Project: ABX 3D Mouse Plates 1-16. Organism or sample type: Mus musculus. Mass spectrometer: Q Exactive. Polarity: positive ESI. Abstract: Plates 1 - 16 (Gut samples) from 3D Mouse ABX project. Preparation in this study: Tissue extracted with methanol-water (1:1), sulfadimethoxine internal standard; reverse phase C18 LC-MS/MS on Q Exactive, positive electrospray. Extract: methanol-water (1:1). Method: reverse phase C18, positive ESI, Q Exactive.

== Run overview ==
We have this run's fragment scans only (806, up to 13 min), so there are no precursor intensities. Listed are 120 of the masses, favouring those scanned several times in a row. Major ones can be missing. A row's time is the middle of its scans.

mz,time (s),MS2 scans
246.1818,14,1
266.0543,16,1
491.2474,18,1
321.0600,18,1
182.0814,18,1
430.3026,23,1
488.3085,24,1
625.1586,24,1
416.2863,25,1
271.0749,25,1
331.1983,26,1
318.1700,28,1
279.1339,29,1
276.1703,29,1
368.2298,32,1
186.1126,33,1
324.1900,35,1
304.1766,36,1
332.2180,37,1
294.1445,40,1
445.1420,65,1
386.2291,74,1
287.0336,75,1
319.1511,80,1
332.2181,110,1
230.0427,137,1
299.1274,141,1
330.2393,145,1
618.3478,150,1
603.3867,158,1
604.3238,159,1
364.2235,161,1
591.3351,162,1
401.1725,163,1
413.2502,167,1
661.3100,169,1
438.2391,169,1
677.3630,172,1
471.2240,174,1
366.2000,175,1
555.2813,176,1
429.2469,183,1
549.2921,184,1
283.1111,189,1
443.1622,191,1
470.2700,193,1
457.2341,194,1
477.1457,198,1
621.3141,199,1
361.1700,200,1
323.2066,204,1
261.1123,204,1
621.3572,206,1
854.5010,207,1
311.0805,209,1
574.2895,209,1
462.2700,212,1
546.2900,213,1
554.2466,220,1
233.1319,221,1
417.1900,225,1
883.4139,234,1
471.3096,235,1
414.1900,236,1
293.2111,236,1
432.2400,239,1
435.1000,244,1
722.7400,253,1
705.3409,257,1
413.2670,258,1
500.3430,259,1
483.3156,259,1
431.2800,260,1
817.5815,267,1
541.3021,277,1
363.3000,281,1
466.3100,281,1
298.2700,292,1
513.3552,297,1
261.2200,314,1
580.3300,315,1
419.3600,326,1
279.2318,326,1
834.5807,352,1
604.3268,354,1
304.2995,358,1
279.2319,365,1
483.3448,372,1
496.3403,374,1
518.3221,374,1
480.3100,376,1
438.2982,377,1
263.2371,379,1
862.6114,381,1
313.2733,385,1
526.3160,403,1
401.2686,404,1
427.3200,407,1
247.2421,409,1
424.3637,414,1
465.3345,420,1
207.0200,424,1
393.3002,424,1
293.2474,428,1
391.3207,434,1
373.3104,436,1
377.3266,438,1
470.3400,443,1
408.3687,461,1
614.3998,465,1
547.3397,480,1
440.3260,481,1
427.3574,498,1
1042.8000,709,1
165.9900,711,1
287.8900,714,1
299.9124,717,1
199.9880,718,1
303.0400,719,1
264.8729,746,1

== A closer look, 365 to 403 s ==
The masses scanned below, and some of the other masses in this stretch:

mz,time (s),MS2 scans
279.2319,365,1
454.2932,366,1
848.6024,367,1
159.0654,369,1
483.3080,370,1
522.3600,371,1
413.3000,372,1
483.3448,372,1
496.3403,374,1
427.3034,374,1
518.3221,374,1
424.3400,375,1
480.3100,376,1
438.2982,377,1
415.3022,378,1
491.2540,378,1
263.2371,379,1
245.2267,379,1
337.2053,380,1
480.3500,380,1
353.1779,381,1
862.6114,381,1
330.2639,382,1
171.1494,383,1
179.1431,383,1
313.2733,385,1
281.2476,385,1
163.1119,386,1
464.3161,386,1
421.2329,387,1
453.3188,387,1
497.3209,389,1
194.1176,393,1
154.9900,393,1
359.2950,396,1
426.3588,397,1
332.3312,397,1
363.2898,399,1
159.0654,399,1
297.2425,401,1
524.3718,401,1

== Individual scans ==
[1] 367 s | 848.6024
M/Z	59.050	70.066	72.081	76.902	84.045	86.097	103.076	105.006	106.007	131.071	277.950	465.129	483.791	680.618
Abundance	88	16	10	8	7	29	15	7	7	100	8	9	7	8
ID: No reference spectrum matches. No formula scored well. Low-mass fragments fit 131.071 C6H11O3+, 103.076 C5H11O2+, 86.097 C5H12N+, 84.045 C4H6NO+, 72.081 C4H10N+, 70.066 C4H8N+, 59.050 C3H7O+. Often a marker: 86.097 (leucine or isoleucine immonium), 70.066 (proline immonium); isomers are possible.

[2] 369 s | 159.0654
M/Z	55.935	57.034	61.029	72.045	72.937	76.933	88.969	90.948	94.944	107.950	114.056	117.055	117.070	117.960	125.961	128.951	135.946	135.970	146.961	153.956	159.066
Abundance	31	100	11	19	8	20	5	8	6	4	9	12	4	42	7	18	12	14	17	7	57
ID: C7H11O4+; most likely C7H10O4 as [M+H]+. No structure assigned.

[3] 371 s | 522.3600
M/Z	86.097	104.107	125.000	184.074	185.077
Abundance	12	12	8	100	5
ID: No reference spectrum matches. No formula scored well. Low-mass fragments fit 104.107 C5H14NO+, 86.097 C5H12N+.

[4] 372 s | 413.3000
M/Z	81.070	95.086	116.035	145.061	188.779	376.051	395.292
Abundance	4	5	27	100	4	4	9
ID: Best ion formula, uncertain: C22H41N2O5+. Likely class: Carboxylic acids and derivatives. This scan alone may not settle the call.
Peaks: 395.292 C22H39N2O4+ (H2O lost); 145.061 C5H9N2O3+; 116.035 C4H6NO3+; 95.086 C7H11+; 81.070 C6H9+

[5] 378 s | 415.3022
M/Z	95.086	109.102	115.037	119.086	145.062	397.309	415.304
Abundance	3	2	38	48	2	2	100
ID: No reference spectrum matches. No formula scored well. Low-mass fragments fit 119.086 C9H11+, 95.086 C7H11+.

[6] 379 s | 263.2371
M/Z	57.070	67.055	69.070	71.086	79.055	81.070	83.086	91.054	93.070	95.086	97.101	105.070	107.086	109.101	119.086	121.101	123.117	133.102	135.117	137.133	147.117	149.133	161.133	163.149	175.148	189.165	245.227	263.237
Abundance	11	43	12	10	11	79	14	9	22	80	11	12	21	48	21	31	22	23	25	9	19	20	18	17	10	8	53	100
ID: Composition C18H31O+; not identified further. Likely class: Fatty Acyls.
Peaks: 263.237 C18H31O+ precursor; 245.227 C18H29+ (H2O lost); 189.165 C14H21+ (C4H10O lost); 175.148 C13H19+ (C5H12O lost); 163.149 C12H19+ (C6H12O lost); 161.133 C12H17+ (C6H14O lost); 149.133 C11H17+ (C7H14O lost); 147.117 C11H15+ (C7H16O lost); 137.133 C10H17+ (C8H14O lost); 135.117 C10H15+ (C8H16O lost); 133.102 C10H13+ (C8H18O lost); 123.117 C9H15+ (C9H16O lost); 121.101 C9H13+ (C9H18O lost); 119.086 C9H11+ (C9H20O lost); 109.101 C8H13+ (C10H18O lost); 107.086 C8H11+ (C10H20O lost); 105.070 C8H9+ (C10H22O lost); 97.101 C7H13+ (C11H18O lost); 95.086 C7H11+ (C11H20O lost); 93.070 C7H9+ (C11H22O lost); 91.054 C7H7+ (C11H24O lost); 83.086 C6H11+ (C12H20O lost); 81.070 C6H9+ (C12H22O lost); 79.055 C6H7+ (C12H24O lost); 71.086 C5H11+ (C13H20O lost); 69.070 C5H9+ (C13H22O lost); 67.055 C5H7+ (C13H24O lost); 57.070 C4H9+

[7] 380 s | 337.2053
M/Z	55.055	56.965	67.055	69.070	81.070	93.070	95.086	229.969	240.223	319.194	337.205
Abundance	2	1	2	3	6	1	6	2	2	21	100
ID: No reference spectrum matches. Candidate ion formulas, none certain: C19H30ClN2O+, score 0.13. Precursor loses H2O to 319.194. Low-mass fragments fit 95.086 C7H11+, 93.070 C7H9+, 81.070 C6H9+, 69.070 C5H9+, 67.055 C5H7+, 55.055 C4H7+.

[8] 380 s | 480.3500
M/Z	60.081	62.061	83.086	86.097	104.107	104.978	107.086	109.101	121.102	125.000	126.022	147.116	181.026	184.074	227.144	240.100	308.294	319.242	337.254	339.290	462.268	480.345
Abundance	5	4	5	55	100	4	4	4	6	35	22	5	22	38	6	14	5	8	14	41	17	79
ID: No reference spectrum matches. No formula scored well. Low-mass fragments fit 121.102 C9H13+, 104.107 C5H14NO+, 86.097 C5H12N+. Often a marker: 104.107 (choline); isomers are possible.

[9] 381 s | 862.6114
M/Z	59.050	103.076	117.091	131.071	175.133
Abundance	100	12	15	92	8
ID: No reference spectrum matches. No formula scored well. Low-mass fragments fit 131.071 C6H11O3+, 117.091 C6H13O2+, 103.076 C5H11O2+, 59.050 C3H7O+.

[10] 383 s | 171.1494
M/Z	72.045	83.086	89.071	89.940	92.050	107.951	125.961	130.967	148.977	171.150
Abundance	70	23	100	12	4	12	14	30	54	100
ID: [M+H]+ of C9H18N2O; a weak lead is 3-Cyclohexyl-1,1-dimethylurea, CN(C)C(=O)NC1CCCCC1 or something close to it.
Structure candidates for C9H18N2O [M+H]+, most likely first: 3-Cyclohexyl-1,1-dimethylurea, CN(C)C(=O)NC1CCCCC1 (35%); none of these (65%)
Peaks: 171.150 C9H19N2O+ precursor; 92.050 C6H6N+; 89.071 C3H9N2O+ (C6H10 lost); 83.086 C6H11+ (C3H8N2O lost); 72.045 C3H6NO+ (C6H13N lost)

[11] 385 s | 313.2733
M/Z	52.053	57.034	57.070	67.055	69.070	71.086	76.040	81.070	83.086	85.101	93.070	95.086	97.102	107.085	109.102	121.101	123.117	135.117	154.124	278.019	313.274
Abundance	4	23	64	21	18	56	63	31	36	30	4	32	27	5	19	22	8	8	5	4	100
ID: Likely the lipid MG 16:0 (C19H38O4, [M+H-H2O]+).
Peaks: 313.274 C19H37O3+ precursor; 135.117 C10H15+; 123.117 C9H15+ (C10H22O3 lost); 121.101 C9H13+; 109.102 C8H13+; 107.085 C8H11+; 97.102 C7H13+; 95.086 C7H11+; 93.070 C7H9+; 85.101 C6H13+; 83.086 C6H11+; 81.070 C6H9+; 71.086 C5H11+; 69.070 C5H9+; 67.055 C5H7+; 57.070 C4H9+; 57.034 C3H5O+

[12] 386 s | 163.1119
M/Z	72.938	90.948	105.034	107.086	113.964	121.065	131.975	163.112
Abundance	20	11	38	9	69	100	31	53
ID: Best ion formula, uncertain: C11H15O+.
Structure candidates for C11H14O [M+H]+, most likely first: 4'-Isopropylacetophenone, CC(=O)c1ccc(C(C)C)cc1 (34%); none of these (66%)
Peaks: 163.112 C11H15O+ precursor; 121.065 C8H9O+ (C3H6 lost); 107.086 C8H11+ (C3H4O lost); 105.034 C7H5O+ (C4H10 lost)

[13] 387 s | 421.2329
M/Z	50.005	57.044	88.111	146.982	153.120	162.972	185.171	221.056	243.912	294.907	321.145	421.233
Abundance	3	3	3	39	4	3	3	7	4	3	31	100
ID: Likely Tri(butoxyethyl)phosphate, CCCCOCCOP(=O)(OCCOCCCC)OCCOCCCC (C18H39O7P, [M+Na]+). Likely class: Organic phosphoric acids and derivatives.
Structure candidates for C18H39O7P [M+Na]+, most likely first: Tri(butoxyethyl)phosphate, CCCCOCCOP(=O)(OCCOCCCC)OCCOCCCC (87%); tris[2-(2-methylpropoxy)ethyl] phosphate, CC(C)COCCOP(=O)(OCCOCC(C)C)OCCOCC(C)C (4%); none of these (9%)
Peaks: 421.233 C18H39NaO7P+ precursor; 321.145 C12H27NaO6P+ (C6H12O lost); 221.056 C6H15NaO5P+; 146.982 C2H5NaO4P+

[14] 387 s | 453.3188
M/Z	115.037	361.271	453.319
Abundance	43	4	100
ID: C24H46NaO6+; most likely C24H46O6 as [M+Na]+. No structure assigned.
Peaks: 453.319 C24H46NaO6+ precursor; 361.271 C21H38NaO3+ (C3H8O3 lost); 115.037 C3H8NaO3+

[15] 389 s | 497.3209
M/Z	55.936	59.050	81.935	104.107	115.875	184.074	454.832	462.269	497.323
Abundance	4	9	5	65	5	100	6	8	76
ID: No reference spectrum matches. No formula scored well. Low-mass fragments fit 104.107 C5H14NO+, 59.050 C3H7O+. Often a marker: 104.107 (choline); isomers are possible.

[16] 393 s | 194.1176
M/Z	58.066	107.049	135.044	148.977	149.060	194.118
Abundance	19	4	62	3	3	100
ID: [M]+ of C11H16NO2; best candidate, uncertain: (4-carboxyphenyl)methyl-trimethylazanium, C[N+](C)(C)Cc1ccc(C(=O)O)cc1.
Structure candidates for C11H16NO2 [M]+, most likely first: (4-carboxyphenyl)methyl-trimethylazanium, C[N+](C)(C)Cc1ccc(C(=O)O)cc1 (57%); (3-carboxyphenyl)methyl-trimethylazanium, C[N+](C)(C)Cc1cccc(C(=O)O)c1 (6%); none of these (37%)
Peaks: 194.118 C11H16NO2+ precursor; 149.060 C9H9O2+ (C2H7N lost); 135.044 C8H7O2+ (C3H9N lost); 107.049 C7H7O+ (C4H9NO lost); 58.066 C3H8N+ (C8H8O2 lost)

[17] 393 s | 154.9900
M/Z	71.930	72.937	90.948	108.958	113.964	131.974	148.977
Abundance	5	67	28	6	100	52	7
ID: Reads as inorganic or metal-containing ion.

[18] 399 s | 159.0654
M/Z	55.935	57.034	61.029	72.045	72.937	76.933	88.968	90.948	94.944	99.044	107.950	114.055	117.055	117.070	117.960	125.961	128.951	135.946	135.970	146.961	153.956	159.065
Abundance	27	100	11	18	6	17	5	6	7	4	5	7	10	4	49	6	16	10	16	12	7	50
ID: C7H11O4+; most likely C7H10O4 as [M+H]+. No structure assigned.

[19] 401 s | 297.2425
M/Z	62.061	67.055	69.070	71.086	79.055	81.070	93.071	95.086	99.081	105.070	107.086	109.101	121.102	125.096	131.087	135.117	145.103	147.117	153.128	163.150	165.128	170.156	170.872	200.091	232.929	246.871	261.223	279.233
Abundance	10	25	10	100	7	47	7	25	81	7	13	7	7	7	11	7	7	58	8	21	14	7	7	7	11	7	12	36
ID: Tentatively the lipid FA 18:2;O (C18H32O3, [M+H]+).
Peaks: 279.233 C18H31O2+ (H2O lost); 261.223 C18H29O+ (2 H2O lost); 165.128 C11H17O+ (C7H16O2 lost); 153.128 C10H17O+ (C8H16O2 lost); 147.117 C11H15+; 135.117 C10H15+ (C8H18O3 lost); 131.087 C10H11+; 125.096 C8H13O+ (C10H20O2 lost); 121.102 C9H13+ (C9H20O3 lost); 109.101 C8H13+ (C10H20O3 lost); 107.086 C8H11+ (C10H22O3 lost); 105.070 C8H9+; 99.081 C6H11O+ (C12H22O2 lost); 95.086 C7H11+; 93.071 C7H9+; 81.070 C6H9+; 79.055 C6H7+; 71.086 C5H11+; 69.070 C5H9+; 67.055 C5H7+

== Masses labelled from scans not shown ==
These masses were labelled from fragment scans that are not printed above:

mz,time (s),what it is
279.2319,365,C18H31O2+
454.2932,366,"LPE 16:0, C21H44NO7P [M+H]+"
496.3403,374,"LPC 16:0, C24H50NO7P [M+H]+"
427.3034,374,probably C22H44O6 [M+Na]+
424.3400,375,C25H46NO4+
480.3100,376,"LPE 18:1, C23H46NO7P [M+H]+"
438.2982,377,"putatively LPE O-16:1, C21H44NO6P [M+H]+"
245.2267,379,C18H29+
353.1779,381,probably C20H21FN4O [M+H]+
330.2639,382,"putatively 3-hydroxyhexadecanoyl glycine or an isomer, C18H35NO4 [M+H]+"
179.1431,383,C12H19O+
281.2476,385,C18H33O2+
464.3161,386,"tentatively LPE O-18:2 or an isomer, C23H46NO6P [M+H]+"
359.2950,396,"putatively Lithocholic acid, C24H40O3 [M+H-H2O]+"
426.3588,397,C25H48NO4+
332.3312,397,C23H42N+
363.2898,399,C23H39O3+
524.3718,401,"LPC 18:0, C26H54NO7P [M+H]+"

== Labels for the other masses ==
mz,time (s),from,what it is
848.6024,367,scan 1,not assigned
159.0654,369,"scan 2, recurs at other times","probably C7H10O4 [M+H]+ (perhaps background, or a peak's tail)"
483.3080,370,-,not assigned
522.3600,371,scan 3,not assigned
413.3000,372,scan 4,tentatively C22H41N2O5+
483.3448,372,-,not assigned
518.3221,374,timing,probably [M+Na]+ of the molecule that gives 496.3403 (LPC 16:0)
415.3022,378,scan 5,not assigned
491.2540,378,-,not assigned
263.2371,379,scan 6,C18H31O+
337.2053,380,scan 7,not assigned
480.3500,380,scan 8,not assigned
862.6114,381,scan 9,not assigned
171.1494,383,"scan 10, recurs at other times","tentatively 3-Cyclohexyl-1,1-dimethylurea or an isomer, C9H18N2O [M+H]+ (perhaps background, or a peak's tail)"
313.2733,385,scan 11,"likely MG 16:0, C19H38O4 [M+H-H2O]+"
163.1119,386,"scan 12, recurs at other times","tentatively C11H15O+ (perhaps background, or a peak's tail)"
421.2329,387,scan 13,"likely Tri(butoxyethyl)phosphate, C18H39O7P [M+Na]+, usually a lab contaminant"
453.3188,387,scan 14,probably C24H46O6 [M+Na]+
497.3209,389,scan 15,not assigned
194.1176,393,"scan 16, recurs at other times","tentatively (4-carboxyphenyl)methyl-trimethylazanium, C11H16NO2 [M]+, usually a lab contaminant (perhaps background, or a peak's tail)"
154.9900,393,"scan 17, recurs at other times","probably an inorganic or metal-containing ion (perhaps background, or a peak's tail)"
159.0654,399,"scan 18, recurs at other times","probably C7H10O4 [M+H]+ (perhaps background, or a peak's tail)"
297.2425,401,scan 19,"tentatively FA 18:2;O, C18H32O3 [M+H]+"

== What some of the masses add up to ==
- At 374 s, 2 masses probably come from one molecule, LPC 16:0 (C24H50NO7P): 496.3403 [M+H]+ and 518.3221 [M+Na]+.